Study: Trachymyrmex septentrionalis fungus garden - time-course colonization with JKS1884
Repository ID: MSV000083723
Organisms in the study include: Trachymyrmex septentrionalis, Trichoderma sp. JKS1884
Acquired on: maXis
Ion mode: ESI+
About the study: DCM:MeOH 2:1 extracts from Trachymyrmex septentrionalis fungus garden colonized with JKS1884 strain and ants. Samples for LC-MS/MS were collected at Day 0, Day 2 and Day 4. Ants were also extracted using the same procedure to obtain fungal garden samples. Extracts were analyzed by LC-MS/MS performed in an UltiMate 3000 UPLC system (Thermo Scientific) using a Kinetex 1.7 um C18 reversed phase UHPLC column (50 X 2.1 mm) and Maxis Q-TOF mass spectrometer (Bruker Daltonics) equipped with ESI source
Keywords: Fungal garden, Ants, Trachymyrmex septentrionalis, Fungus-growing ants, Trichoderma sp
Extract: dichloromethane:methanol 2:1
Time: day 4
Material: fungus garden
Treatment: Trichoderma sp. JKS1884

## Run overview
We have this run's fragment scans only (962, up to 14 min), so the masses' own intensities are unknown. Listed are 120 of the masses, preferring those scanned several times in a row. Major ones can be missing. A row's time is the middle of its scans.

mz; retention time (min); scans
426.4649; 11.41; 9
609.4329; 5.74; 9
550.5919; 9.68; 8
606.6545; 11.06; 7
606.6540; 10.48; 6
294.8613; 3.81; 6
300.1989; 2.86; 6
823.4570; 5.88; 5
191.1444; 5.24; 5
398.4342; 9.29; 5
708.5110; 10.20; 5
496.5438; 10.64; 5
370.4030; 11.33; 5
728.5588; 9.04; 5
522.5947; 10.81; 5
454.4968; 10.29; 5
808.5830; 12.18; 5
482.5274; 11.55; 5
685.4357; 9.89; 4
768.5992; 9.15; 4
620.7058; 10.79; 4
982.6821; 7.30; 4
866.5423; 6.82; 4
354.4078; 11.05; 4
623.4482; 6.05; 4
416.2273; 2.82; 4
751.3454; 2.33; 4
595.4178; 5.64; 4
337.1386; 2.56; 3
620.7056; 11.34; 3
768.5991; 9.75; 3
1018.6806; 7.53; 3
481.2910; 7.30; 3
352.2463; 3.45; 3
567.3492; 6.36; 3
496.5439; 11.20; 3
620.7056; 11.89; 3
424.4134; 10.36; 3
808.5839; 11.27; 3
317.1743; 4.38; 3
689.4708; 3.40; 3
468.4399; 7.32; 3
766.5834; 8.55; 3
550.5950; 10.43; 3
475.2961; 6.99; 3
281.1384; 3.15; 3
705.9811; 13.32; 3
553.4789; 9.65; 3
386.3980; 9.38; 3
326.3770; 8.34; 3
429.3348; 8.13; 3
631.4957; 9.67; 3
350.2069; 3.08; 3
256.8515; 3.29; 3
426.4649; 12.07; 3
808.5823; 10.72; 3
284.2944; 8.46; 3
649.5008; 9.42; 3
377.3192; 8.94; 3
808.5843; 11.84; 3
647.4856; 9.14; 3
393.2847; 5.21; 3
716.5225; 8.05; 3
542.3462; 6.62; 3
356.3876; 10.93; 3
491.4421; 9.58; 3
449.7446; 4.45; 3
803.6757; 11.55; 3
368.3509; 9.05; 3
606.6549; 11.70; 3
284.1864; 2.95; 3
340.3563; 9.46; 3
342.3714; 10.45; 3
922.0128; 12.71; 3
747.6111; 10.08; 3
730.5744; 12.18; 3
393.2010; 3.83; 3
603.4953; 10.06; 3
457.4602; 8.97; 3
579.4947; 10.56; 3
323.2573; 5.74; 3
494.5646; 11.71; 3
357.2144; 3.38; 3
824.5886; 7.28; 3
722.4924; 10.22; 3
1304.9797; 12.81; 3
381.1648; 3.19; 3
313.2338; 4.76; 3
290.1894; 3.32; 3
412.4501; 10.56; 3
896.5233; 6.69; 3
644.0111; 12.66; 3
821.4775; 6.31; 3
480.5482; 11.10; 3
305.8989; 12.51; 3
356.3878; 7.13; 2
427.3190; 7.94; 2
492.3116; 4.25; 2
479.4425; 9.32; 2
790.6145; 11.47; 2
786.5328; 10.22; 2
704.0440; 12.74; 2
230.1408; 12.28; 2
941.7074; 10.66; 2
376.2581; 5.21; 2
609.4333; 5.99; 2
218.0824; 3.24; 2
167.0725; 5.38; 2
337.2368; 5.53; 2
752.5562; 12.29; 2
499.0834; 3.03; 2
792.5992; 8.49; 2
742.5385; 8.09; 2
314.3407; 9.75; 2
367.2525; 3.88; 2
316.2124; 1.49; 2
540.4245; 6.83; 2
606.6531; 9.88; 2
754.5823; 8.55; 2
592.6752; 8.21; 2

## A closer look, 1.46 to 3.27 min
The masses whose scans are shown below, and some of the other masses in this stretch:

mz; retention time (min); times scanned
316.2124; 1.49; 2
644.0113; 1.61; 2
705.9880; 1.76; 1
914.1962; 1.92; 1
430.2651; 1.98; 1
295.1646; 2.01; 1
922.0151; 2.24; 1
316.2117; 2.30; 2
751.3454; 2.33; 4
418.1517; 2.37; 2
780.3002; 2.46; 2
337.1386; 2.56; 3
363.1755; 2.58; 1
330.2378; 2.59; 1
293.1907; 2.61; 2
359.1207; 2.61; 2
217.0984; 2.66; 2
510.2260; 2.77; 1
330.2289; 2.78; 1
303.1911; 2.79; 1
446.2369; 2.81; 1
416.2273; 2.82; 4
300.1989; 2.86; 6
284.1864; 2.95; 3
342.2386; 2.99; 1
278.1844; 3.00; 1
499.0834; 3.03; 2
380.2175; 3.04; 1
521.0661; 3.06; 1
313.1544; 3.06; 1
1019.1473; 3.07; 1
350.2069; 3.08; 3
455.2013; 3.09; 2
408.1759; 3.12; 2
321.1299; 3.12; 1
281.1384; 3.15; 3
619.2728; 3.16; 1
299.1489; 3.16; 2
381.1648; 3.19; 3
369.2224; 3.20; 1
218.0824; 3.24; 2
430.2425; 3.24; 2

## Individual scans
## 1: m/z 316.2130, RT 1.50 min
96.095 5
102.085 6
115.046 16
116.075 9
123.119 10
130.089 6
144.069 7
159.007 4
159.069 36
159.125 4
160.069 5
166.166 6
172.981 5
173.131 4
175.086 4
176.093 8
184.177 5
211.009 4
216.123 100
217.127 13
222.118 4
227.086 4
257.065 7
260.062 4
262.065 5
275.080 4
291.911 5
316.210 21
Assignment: Tentatively COC(=O)CCC(=O)OCCN1C(C)(C)CC(O)CC1(C)C (C16H29NO5, [M+H]+). A better scan would help confirm this.
Fragment ions:
- 159.069 = C10H9NO+•
- 176.093 = C7H14NO4+
- 216.123 = C10H18NO4+
- 316.210 = C16H30NO5+ precursor
Ranked candidates for C16H29NO5 [M+H]+:
- 0.61 COC(=O)CCC(=O)OCCN1C(C)(C)CC(O)CC1(C)C
- 0.03 C=C(CC(=O)OC)OOCCN1C(C)(C)CC(O)CC1(C)C
- 0.36 not listed

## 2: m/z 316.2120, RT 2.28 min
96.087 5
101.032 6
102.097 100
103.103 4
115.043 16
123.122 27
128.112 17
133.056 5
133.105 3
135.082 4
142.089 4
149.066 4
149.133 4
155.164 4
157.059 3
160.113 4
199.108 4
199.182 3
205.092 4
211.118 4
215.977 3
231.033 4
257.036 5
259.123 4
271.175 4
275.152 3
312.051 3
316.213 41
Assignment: The ion is C16H30NO5+. A better scan would help confirm this. Some main peaks are unassigned, so the spectrum may be mixed.

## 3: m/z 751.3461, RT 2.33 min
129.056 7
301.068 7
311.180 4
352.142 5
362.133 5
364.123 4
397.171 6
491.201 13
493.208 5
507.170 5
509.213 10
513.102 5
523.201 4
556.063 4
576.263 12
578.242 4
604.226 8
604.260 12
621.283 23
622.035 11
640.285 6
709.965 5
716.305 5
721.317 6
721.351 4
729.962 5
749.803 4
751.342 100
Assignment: By mass alone: 129.056 C6H9O3+.

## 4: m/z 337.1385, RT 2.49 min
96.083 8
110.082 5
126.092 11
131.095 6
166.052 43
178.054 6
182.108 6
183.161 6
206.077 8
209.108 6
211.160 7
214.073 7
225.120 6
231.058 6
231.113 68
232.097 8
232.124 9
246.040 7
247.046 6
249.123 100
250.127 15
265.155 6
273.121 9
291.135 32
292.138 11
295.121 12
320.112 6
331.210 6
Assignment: Likely formula C16H20N2O6 ([M+H]+, ion C16H21N2O6+).

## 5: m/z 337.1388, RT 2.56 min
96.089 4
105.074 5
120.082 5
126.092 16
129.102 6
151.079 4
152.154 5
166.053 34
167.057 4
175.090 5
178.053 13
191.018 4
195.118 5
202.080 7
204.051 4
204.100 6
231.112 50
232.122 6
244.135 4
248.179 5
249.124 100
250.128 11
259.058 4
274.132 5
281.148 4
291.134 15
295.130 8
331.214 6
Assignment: Likely formula C16H20N2O6 ([M+H]+, ion C16H21N2O6+). Class: Carboxylic acids and derivatives.
Fragment ions:
- 120.082 = C8H10N+
- 126.092 = C7H12NO+
- 166.053 = C11H6N2+•
- 195.118 = C15H15+
- 204.051 = C7H10NO6+
- 244.135 = C15H18NO2+
- 249.124 = C13H17N2O3+
- 291.134 = C15H19N2O4+
- 295.130 = C14H19N2O5+

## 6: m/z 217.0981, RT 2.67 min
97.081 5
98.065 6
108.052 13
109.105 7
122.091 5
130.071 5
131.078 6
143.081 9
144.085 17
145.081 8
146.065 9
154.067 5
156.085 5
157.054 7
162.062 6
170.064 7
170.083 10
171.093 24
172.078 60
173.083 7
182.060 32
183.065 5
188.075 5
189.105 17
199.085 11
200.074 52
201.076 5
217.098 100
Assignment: Ion formula probably C12H13N2O2+. This spectrum alone may not be enough to confirm it.

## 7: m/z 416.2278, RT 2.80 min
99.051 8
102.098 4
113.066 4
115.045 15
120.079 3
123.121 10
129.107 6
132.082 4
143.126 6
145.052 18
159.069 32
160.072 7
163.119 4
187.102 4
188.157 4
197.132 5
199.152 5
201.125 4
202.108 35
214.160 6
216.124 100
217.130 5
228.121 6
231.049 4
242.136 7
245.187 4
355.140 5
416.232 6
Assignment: Likely formula C20H33NO8 ([M+H]+, ion C20H34NO8+). A better scan would help confirm this.
Fragment ions:
- 145.052 = C9H7NO+•
- 159.069 = C10H9NO+•
- 202.108 = C9H16NO4+
- 214.160 = C15H20N+
- 216.124 = C10H18NO4+
- 416.232 = C20H34NO8+ precursor
Ranked candidates for C20H33NO8 [M+H]+:
- 0.17 COC(=O)CCC(=O)OC1CC(C)(C)N(CCOC(=O)CCC(=O)O)C(C)(C)C1 (in silico)
- 0.83 not listed

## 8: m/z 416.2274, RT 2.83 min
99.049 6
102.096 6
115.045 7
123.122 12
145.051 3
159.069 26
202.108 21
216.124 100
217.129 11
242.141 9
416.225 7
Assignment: Likely formula C20H33NO8 ([M+H]+, ion C20H34NO8+). A better scan would help confirm this.
Fragment ions:
- 159.069 = C10H9NO+•
- 202.108 = C9H16NO4+
- 216.124 = C10H18NO4+
- 242.141 = C12H20NO4+
- 416.225 = C20H34NO8+ precursor

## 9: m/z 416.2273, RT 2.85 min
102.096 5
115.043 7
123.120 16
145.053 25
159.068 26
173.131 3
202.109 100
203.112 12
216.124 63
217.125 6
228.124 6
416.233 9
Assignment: Likely formula C20H33NO8 ([M+H]+, ion C20H34NO8+). A better scan would help confirm this.
Fragment ions:
- 145.053 = C9H7NO+•
- 159.068 = C10H9NO+•
- 202.109 = C9H16NO4+
- 216.124 = C10H18NO4+
- 228.124 = C11H18NO4+
- 416.233 = C20H34NO8+ precursor

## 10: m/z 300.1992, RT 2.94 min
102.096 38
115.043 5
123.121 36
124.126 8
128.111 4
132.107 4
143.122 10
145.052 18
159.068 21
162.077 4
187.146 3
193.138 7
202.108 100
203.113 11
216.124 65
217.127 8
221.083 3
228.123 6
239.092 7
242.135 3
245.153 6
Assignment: Probably not a sample metabolite as such: magnesium adduct ion, MgC12H31NO4Na+.

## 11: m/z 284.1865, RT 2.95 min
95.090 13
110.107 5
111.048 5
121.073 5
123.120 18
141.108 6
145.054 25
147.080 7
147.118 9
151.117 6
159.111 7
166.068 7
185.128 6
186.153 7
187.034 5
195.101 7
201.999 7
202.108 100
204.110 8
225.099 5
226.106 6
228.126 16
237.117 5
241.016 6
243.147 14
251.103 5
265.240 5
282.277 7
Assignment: Ion formula probably C15H26NO4+. A better scan would help confirm this.
Fragment ions:
- 145.054 = C9H7NO+•
- 147.118 = C11H15+
- 202.108 = C9H16NO4+

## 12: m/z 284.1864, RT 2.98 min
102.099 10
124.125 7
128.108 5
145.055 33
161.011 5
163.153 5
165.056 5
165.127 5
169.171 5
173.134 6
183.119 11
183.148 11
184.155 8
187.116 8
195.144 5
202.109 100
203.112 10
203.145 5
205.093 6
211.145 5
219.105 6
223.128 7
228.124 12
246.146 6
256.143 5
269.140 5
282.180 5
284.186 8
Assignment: Ion formula probably C15H26NO4+. A better scan would help confirm this.
Fragment ions:
- 128.108 = C7H14NO+
- 173.134 = C13H17+
- 202.109 = C9H16NO4+
- 203.145 = C14H19O+
- 228.124 = C11H18NO4+

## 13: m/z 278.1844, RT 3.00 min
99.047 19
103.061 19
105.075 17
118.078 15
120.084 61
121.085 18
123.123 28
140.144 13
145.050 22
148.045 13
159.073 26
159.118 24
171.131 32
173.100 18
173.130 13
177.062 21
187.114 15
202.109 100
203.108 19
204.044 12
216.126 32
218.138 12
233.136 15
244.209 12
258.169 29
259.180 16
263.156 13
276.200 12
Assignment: By mass alone: 140.144 C9H18N+.

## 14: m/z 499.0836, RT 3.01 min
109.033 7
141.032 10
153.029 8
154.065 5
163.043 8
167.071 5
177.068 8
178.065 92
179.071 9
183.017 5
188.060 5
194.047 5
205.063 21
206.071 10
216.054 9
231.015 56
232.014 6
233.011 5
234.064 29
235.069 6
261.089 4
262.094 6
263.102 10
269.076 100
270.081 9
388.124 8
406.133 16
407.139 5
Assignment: Probably not a sample metabolite as such: calcium adduct ion, CaC16H24N2O12Na+.

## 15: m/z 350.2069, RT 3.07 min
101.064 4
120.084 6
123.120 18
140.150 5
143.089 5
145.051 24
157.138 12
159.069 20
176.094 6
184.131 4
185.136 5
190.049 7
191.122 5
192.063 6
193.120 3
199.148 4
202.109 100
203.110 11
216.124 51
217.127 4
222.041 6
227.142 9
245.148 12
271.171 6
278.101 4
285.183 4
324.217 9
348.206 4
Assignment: Ion formula probably C18H28N3O4+. A better scan would help confirm this.
Fragment ions:
- 145.051 = C6H9O4+
- 159.069 = C10H9NO+•
- 202.109 = C9H16NO4+
- 216.124 = C10H18NO4+
- 227.142 = C11H19N2O3+
- 285.183 = C14H25N2O4+
Ranked candidates for C18H27N3O4 [M+H]+:
- 0.09 Ala-Phe-Leu, CC(C)CC(NC(=O)C(Cc1ccccc1)NC(=O)C(C)N)C(=O)O
- 0.05 Ala-Phe-Ile, CCC(C)C(NC(=O)C(Cc1ccccc1)NC(=O)C(C)N)C(=O)O
- 0.86 not listed

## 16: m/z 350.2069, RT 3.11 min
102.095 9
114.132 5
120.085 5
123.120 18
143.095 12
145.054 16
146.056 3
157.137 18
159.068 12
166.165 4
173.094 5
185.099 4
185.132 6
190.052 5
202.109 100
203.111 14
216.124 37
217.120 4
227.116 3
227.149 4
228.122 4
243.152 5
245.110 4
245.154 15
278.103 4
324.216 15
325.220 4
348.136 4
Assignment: Ion formula probably C18H28N3O4+. A better scan would help confirm this.
Fragment ions:
- 145.054 = C9H7NO+•
- 159.068 = C10H9NO+•
- 173.094 = C7H13N2O3+
- 185.132 = C14H17+
- 190.052 = C10H8NO3+
- 202.109 = C9H16NO4+
- 216.124 = C10H18NO4+
- 217.120 = C9H17N2O4+
- 245.154 = C16H21O2+
Ranked candidates for C18H27N3O4 [M+H]+:
- 0.09 Ala-Phe-Leu, CC(C)CC(NC(=O)C(Cc1ccccc1)NC(=O)C(C)N)C(=O)O
- 0.05 Ala-Phe-Ile, CCC(C)C(NC(=O)C(Cc1ccccc1)NC(=O)C(C)N)C(=O)O
- 0.86 not listed

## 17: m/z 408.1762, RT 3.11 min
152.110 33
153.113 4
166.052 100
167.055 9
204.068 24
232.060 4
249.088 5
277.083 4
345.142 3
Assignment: Ion formula probably C19H26N3O7+.
Fragment ions:
- 166.052 = C11H6N2+•
- 204.068 = C11H10NO3+
- 249.088 = C12H13N2O4+
- 277.083 = C13H13N2O5+

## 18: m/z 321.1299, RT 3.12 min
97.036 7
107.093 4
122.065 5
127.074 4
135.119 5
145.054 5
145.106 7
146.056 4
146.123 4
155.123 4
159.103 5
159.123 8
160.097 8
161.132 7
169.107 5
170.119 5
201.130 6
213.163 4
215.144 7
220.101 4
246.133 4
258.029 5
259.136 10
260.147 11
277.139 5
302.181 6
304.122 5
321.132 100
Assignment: Ion formula probably C15H22NaO6+. This ion alone may not settle the call.

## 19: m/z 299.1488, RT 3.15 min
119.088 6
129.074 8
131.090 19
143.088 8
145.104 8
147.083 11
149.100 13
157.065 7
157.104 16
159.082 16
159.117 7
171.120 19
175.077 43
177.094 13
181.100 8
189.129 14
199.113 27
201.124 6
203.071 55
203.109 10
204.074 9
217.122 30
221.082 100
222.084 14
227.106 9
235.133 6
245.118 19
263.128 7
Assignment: [M+H]+, C15H22O6, C1CC(C(C)C)C(C=C(CO)C(=O)O)C2C(=O)OCC12O, Hydroheptilidic-acid [level 2] Stereochemistry is not determined.
Fragment ions:
- 159.082 = C11H11O+
- 189.129 = C13H17O+
- 199.113 = C14H15O+
- 203.071 = C12H11O3+
- 217.122 = C14H17O2+
- 221.082 = C12H13O4+
- 235.133 = C14H19O3+
- 245.118 = C15H17O3+
- 263.128 = C15H19O4+

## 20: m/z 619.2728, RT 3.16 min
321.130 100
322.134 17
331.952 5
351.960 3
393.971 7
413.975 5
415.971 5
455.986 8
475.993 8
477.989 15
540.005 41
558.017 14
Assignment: Comes out with scan 19, and the two masses fit one molecule, C15H22O6, as [M+H]+ there and [2M+Na]+ here. That would make the ion C30H44NaO12+.

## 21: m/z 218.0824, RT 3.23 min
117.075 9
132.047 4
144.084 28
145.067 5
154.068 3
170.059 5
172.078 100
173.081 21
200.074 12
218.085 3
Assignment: Mass differences fit H2O to 200.074, CH2O2 to 172.078, C2H2O3 to 144.084.

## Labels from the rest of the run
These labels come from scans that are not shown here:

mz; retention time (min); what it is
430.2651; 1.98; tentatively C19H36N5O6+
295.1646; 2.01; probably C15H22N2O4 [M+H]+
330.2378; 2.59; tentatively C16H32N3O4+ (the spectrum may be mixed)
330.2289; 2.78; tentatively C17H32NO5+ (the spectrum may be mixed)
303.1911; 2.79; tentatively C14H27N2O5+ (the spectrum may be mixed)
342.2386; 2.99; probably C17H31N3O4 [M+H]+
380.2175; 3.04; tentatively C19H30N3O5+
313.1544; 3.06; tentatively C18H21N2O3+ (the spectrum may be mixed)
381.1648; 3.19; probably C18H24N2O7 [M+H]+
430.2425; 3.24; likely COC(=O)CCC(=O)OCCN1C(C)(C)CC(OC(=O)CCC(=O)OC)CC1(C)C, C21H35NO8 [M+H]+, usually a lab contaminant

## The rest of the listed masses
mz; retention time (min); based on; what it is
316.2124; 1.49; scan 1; tentatively COC(=O)CCC(=O)OCCN1C(C)(C)CC(O)CC1(C)C, C16H29NO5 [M+H]+, usually a lab contaminant
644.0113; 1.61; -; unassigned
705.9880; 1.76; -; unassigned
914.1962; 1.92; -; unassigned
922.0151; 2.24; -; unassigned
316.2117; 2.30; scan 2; probably C16H30NO5+ (the spectrum may be mixed)
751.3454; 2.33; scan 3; unassigned
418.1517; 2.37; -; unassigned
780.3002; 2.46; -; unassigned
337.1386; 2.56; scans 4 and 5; probably C16H20N2O6 [M+H]+
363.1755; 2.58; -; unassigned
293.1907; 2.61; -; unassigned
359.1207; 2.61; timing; probably [M+Na]+ of the molecule that gives 337.1386 (C16H20N2O6)
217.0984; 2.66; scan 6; tentatively C12H13N2O2+
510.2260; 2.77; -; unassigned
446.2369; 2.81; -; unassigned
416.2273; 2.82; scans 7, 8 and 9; probably C20H33NO8 [M+H]+
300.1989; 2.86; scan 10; probably a magnesium adduct ion
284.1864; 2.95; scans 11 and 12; tentatively C15H26NO4+
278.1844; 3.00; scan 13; unassigned
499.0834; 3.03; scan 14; probably a calcium adduct ion
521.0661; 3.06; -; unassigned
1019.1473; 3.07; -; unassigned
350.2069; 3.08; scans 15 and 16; tentatively C18H28N3O4+
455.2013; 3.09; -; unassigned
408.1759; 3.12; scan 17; tentatively C19H26N3O7+
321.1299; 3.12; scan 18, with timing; probably [M+Na]+ of the molecule that gives 299.1489 (putatively Hydroheptilidic-acid)
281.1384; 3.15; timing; probably [M+H-H2O]+ of the molecule that gives 299.1489 (putatively Hydroheptilidic-acid)
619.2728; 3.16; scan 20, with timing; probably [2M+Na]+ of the molecule that gives 299.1489 (putatively Hydroheptilidic-acid)
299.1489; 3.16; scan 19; putatively Hydroheptilidic-acid, C15H22O6 [M+H]+
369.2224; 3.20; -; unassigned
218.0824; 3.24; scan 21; unassigned

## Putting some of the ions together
- At 2.56 min, 2 masses probably come from one molecule, C16H20N2O6: 337.1386 [M+H]+ and 359.1207 [M+Na]+.
- At 3.16 min, 4 masses probably come from one molecule, putatively Hydroheptilidic-acid (C15H22O6): 299.1489 [M+H]+, 321.1299 [M+Na]+, 281.1384 [M+H-H2O]+ and 619.2728 [2M+Na]+.